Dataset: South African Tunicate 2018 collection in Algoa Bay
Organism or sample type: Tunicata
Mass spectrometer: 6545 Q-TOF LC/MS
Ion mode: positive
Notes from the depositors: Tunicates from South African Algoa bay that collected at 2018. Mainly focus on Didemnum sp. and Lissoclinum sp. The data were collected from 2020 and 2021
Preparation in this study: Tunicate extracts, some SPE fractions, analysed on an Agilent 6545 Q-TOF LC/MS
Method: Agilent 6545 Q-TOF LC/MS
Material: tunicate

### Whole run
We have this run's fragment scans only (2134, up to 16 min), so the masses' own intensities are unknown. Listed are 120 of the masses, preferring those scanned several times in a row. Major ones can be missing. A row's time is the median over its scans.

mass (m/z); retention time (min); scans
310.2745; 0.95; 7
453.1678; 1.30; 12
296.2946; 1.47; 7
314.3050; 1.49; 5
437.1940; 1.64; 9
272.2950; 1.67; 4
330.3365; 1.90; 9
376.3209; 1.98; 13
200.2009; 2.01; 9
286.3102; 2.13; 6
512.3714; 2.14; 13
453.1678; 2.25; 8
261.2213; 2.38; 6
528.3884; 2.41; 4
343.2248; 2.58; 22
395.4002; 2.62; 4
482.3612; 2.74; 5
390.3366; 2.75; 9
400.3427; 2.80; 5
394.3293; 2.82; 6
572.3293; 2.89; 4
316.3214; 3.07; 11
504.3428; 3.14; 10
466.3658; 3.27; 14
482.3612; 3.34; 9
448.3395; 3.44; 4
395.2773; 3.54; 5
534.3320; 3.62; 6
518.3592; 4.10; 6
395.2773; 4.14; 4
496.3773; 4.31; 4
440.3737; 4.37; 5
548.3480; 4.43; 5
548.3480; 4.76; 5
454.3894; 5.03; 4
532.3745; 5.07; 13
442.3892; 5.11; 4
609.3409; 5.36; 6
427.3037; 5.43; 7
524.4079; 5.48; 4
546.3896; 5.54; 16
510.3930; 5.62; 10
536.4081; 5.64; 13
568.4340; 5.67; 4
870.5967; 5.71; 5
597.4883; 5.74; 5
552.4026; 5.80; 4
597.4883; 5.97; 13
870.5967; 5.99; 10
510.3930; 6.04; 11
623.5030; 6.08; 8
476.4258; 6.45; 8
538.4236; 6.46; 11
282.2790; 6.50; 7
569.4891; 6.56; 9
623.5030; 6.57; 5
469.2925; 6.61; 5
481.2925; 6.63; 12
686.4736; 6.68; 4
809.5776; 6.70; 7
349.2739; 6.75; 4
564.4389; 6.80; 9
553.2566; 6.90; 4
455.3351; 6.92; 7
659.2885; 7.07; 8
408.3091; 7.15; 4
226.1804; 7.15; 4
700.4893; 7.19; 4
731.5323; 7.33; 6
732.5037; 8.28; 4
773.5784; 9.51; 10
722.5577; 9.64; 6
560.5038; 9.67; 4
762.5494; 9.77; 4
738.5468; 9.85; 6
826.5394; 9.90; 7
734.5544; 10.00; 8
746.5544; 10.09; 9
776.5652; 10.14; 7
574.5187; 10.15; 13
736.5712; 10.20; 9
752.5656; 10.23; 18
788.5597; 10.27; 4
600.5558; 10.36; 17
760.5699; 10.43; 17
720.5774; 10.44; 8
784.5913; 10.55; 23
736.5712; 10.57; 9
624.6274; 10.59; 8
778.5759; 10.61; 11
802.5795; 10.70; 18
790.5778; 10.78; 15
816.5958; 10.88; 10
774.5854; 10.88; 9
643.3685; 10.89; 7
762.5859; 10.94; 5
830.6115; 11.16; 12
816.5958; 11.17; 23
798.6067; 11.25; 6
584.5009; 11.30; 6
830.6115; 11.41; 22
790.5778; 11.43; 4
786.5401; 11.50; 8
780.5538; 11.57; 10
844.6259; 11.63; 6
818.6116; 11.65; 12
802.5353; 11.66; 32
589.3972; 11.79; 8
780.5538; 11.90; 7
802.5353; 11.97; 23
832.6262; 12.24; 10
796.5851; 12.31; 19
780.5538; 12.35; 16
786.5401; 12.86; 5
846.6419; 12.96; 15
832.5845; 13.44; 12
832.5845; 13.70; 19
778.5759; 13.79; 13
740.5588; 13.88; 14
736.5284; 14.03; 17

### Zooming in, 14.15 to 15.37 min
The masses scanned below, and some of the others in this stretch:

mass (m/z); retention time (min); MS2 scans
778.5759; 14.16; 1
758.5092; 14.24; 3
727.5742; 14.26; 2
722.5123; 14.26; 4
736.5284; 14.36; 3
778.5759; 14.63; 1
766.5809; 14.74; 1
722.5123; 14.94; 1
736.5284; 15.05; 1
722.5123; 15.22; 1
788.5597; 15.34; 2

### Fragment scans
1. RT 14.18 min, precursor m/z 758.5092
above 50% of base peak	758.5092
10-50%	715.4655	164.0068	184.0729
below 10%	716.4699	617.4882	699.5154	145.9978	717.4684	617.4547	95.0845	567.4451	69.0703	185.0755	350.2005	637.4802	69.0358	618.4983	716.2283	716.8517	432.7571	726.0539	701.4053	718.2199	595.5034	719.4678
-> Tentative composition C42H74NNaO7P+. Class: Glycerophospholipids.
Peak formulas, by exact mass:
- 69.0703: C5H9+
- 95.0845: C7H11+
- 145.9978: C2H6NNaO3P+
- 715.4655: C40H69NaO7P+ (C2H5N lost)
- 717.4684: C39H69NNaO7P+•
- 758.5092: precursor

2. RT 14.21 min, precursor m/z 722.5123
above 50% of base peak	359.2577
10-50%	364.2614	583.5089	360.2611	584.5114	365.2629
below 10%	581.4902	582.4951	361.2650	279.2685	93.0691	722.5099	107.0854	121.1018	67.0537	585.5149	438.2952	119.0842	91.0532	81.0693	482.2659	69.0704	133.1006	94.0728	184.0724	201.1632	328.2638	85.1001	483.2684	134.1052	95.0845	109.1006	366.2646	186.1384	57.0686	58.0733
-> Likely formula C41H72NO7P ([M+H]+, ion C41H73NO7P+). Class: Glycerophospholipids.
Peak formulas, by exact mass:
- 93.0691: C7H9+
- 107.0854: C8H11+
- 279.2685: C19H35O+
- 359.2577: C23H35O3+
- 583.5089: C39H67O3+
- 722.5099: precursor

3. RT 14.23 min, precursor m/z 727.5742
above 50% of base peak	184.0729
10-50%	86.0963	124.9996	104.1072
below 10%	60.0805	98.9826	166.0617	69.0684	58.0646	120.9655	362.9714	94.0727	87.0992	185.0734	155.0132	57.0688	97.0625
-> SM 36:3;O2, C41H79N2O6P, [M+H]+; sphingomyelin by its class-specific fragments. Sum composition; the individual chains are not resolved.
Peak formulas, by exact mass:
- 60.0805: C3H10N+
- 86.0963: C5H12N+
- 104.1072: C5H14NO+
- 124.9996: C2H6O4P+

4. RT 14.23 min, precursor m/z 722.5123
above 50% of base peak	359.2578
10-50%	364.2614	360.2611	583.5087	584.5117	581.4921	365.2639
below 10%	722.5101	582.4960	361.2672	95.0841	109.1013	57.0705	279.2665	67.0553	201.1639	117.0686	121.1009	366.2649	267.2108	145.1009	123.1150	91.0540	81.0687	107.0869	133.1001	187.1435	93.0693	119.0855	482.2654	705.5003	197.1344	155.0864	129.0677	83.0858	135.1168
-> Likely formula C41H72NO7P ([M+H]+, ion C41H73NO7P+). Class: Glycerophospholipids.
Peak formulas, by exact mass:
- 57.0705: C4H9+
- 109.1013: C8H13+
- 201.1639: C15H21+
- 279.2665: C19H35O+
- 359.2578: C23H35O3+
- 581.4921: C39H65O3+
- 583.5087: C39H67O3+
- 722.5101: precursor

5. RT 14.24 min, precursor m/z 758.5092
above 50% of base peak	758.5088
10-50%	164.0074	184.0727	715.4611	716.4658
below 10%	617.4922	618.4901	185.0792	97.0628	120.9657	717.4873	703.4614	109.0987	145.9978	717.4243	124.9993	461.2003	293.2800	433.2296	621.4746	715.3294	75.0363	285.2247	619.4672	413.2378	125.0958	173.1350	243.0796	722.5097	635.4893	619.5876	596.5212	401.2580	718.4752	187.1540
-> Tentative composition C42H74NNaO7P+. Class: Glycerophospholipids.
Peak formulas, by exact mass:
- 97.0628: C4H10NaO+
- 125.0958: C8H13O+
- 145.9978: C2H6NNaO3P+
- 164.0074: C2H8NNaO4P+
- 185.0792: C7H14NaO4+
- 243.0796: C18H11O+
- 293.2800: C18H38NaO+
- 716.4658: C39H68NNaO7P+ (C3H6 lost)
- 717.4873: C42H70O7P+
- 758.5088: precursor

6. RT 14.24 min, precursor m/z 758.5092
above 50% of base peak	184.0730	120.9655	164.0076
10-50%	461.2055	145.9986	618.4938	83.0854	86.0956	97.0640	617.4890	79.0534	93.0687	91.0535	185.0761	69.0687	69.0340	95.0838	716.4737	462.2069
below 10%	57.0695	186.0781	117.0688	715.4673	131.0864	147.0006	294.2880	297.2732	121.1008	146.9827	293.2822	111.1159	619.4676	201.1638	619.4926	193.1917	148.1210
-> Tentative composition C42H74NNaO7P+. This scan alone may not settle the call.
Peak formulas, by exact mass:
- 57.0695: C4H9+
- 69.0340: C4H5O+
- 79.0534: C6H7+
- 83.0854: C6H11+
- 86.0956: C5H12N+
- 91.0535: C7H7+
- 97.0640: C6H9O+
- 111.1159: C8H15+
- 121.1008: C9H13+
- 131.0864: C10H11+
- 145.9986: C2H6NNaO3P+
- 164.0076: C2H8NNaO4P+
- 201.1638: C15H21+
- 461.2055: C23H35NaO6P+
- 617.4890: C40H66NaO3+
- 715.4673: C40H69NaO7P+ (C2H5N lost)
- 716.4737: C40H70NaO7P+•

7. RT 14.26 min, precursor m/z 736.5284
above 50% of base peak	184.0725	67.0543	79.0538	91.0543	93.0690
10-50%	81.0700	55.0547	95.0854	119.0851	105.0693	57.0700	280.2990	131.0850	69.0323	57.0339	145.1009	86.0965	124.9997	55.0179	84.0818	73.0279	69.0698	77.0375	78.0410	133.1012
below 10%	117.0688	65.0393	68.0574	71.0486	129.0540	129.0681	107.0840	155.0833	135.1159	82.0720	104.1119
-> Lipid: PC O-34:6 (C42H74NO7P, [M+H]+). Only the total of carbons and double bonds is known.
Peak formulas, by exact mass:
- 55.0179: C3H3O+
- 55.0547: C4H7+
- 57.0339: C3H5O+
- 57.0700: C4H9+
- 65.0393: C5H5+
- 67.0543: C5H7+
- 69.0698: C5H9+
- 71.0486: C4H7O+
- 73.0279: C3H5O2+
- 77.0375: C6H5+
- 79.0538: C6H7+
- 81.0700: C6H9+
- 86.0965: C5H12N+
- 91.0543: C7H7+
- 93.0690: C7H9+
- 95.0854: C7H11+
- 105.0693: C8H9+
- 119.0851: C9H11+
- 124.9997: C2H6O4P+
- 129.0540: C6H9O3+
- 131.0850: C10H11+
- 133.1012: C10H13+
- 135.1159: C10H15+
- 145.1009: C11H13+
- 155.0833: C5H16O3P+
- 280.2990: C19H38N+

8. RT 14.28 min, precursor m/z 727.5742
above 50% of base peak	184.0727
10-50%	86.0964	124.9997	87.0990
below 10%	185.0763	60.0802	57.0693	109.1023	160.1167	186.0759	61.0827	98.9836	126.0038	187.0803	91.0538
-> Level 3: SM 36:3;O2 | C41H79N2O6P | [M+H]+. Only the total of carbons and double bonds is known.
Peak formulas, by exact mass:
- 60.0802: C3H10N+
- 86.0964: C5H12N+
- 124.9997: C2H6O4P+

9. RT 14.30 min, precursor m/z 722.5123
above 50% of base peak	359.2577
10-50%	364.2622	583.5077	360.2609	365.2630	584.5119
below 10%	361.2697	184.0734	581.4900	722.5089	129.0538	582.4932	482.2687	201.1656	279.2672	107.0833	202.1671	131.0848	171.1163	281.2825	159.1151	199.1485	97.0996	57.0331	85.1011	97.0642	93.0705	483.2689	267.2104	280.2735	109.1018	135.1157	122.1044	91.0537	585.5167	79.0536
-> Ion formula C41H73NO7P+; adduct and structure open. Class: Glycerophospholipids.
Peak formulas, by exact mass:
- 129.0538: C6H9O3+
- 279.2672: C19H35O+
- 359.2577: C23H35O3+
- 482.2687: C25H41NO6P+
- 583.5077: C39H67O3+
- 722.5089: precursor

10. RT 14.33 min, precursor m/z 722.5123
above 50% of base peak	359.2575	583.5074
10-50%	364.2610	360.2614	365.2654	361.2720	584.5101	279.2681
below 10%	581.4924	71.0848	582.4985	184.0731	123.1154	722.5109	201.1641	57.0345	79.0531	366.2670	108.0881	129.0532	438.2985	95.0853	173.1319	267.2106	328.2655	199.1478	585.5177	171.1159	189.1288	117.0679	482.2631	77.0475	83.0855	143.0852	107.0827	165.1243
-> Ion formula C41H73NO7P+; adduct and structure open. Class: Glycerophospholipids.
Peak formulas, by exact mass:
- 71.0848: C5H11+
- 201.1641: C15H21+
- 279.2681: C19H35O+
- 359.2575: C23H35O3+
- 361.2720: C23H37O3+
- 364.2610: C18H39NO4P+
- 581.4924: C39H65O3+
- 582.4985: C35H69NO3P+
- 583.5074: C39H67O3+
- 722.5109: precursor

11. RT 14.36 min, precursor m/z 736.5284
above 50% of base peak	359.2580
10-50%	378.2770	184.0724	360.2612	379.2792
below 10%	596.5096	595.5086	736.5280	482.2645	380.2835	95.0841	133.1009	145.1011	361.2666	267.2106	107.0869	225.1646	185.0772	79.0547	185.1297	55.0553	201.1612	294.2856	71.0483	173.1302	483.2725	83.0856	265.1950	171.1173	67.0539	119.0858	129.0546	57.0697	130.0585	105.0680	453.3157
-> Ion formula C42H75NO7P+; adduct and structure open. Class: Glycerophospholipids.
Peak formulas, by exact mass:
- 359.2580: C23H35O3+
- 482.2645: C25H41NO6P+
- 595.5086: C40H67O3+
- 736.5280: precursor

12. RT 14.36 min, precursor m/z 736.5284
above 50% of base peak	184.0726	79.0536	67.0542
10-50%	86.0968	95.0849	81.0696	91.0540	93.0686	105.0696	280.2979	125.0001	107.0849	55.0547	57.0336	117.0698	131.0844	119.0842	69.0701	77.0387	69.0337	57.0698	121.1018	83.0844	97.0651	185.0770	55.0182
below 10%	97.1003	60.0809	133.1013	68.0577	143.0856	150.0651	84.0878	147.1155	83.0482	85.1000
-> [M+H]+ of PC O-34:6, C42H74NO7P (rule-based lipid annotation). Sum composition; the individual chains are not resolved.
Peak formulas, by exact mass:
- 55.0182: C3H3O+
- 55.0547: C4H7+
- 57.0336: C3H5O+
- 57.0698: C4H9+
- 60.0809: C3H10N+
- 67.0542: C5H7+
- 69.0337: C4H5O+
- 69.0701: C5H9+
- 77.0387: C6H5+
- 79.0536: C6H7+
- 81.0696: C6H9+
- 83.0482: C5H7O+
- 86.0968: C5H12N+
- 91.0540: C7H7+
- 95.0849: C7H11+
- 97.0651: C6H9O+
- 97.1003: C7H13+
- 105.0696: C8H9+
- 107.0849: C8H11+
- 117.0698: C9H9+
- 121.1018: C9H13+
- 125.0001: C2H6O4P+
- 133.1013: C10H13+
- 143.0856: C11H11+

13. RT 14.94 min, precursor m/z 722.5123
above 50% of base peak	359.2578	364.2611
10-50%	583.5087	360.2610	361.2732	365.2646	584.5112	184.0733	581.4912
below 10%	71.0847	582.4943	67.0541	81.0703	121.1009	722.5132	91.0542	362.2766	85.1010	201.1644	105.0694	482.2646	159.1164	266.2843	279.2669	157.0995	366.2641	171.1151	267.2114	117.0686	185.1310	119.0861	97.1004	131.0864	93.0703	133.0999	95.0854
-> Ion formula C41H73NO7P+; adduct and structure open. Class: Glycerophospholipids.
Peak formulas, by exact mass:
- 67.0541: C5H7+
- 71.0847: C5H11+
- 81.0703: C6H9+
- 91.0542: C7H7+
- 121.1009: C9H13+
- 359.2578: C23H35O3+
- 361.2732: C23H37O3+
- 364.2611: C18H39NO4P+
- 583.5087: C39H67O3+
- 722.5132: precursor

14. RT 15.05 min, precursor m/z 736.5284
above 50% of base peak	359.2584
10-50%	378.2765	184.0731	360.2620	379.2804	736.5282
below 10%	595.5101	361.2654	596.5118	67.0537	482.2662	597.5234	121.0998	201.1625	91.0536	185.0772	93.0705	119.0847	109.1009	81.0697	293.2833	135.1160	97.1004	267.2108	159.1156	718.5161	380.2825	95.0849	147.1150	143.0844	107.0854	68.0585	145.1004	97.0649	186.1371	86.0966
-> Ion formula C42H75NO7P+; adduct and structure open. Class: Glycerophospholipids.
Peak formulas, by exact mass:
- 67.0537: C5H7+
- 359.2584: C23H35O3+
- 378.2765: C19H41NO4P+
- 595.5101: C40H67O3+
- 736.5282: precursor

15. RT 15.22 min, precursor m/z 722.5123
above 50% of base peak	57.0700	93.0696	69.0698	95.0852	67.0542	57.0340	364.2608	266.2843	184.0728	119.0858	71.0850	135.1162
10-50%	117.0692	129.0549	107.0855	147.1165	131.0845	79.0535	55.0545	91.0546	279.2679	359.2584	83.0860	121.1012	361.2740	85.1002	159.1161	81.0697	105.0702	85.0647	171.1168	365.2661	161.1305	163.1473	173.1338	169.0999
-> Ion formula C41H73NO7P+; adduct and structure open. Class: Glycerophospholipids.
Peak formulas, by exact mass:
- 55.0545: C4H7+
- 57.0340: C3H5O+
- 57.0700: C4H9+
- 67.0542: C5H7+
- 69.0698: C5H9+
- 71.0850: C5H11+
- 79.0535: C6H7+
- 81.0697: C6H9+
- 83.0860: C6H11+
- 85.0647: C5H9O+
- 85.1002: C6H13+
- 91.0546: C7H7+
- 93.0696: C7H9+
- 95.0852: C7H11+
- 105.0702: C8H9+
- 107.0855: C8H11+
- 117.0692: C9H9+
- 119.0858: C9H11+
- 121.1012: C9H13+
- 129.0549: C6H9O3+
- 131.0845: C10H11+
- 135.1162: C10H15+
- 147.1165: C11H15+
- 159.1161: C12H15+
- 163.1473: C12H19+
- 171.1168: C13H15+
- 266.2843: C18H36N+
- 279.2679: C19H35O+
- 359.2584: C23H35O3+
- 361.2740: C23H37O3+
- 364.2608: C18H39NO4P+

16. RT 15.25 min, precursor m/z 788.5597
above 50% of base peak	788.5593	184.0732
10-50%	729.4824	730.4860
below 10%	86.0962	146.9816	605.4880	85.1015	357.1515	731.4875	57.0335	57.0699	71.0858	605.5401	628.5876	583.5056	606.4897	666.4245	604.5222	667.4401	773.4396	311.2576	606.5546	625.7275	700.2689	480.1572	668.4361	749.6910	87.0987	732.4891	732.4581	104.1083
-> Tentative composition C44H80NNaO7P+. Class: Glycerophospholipids.
Peak formulas, by exact mass:
- 85.1015: C6H13+
- 86.0962: C5H12N+
- 146.9816: C2H5NaO4P+
- 729.4824: C41H71NaO7P+ (C3H9N lost)
- 788.5593: precursor

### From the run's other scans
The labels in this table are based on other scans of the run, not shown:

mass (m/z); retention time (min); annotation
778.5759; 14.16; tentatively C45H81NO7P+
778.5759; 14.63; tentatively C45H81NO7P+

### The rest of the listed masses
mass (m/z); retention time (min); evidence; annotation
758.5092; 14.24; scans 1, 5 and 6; tentatively C42H74NNaO7P+
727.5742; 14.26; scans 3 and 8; SM 36:3;O2, C41H79N2O6P [M+H]+
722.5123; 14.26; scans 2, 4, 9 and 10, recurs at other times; probably C41H72NO7P [M+H]+ (perhaps background, or a peak's tail)
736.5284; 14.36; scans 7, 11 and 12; PC O-34:6, C42H74NO7P [M+H]+
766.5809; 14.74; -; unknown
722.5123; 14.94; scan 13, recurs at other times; C41H73NO7P+ (perhaps background, or a peak's tail)
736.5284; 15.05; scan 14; C42H75NO7P+
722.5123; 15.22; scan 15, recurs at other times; C41H73NO7P+ (perhaps background, or a peak's tail)
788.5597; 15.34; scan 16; tentatively C44H80NNaO7P+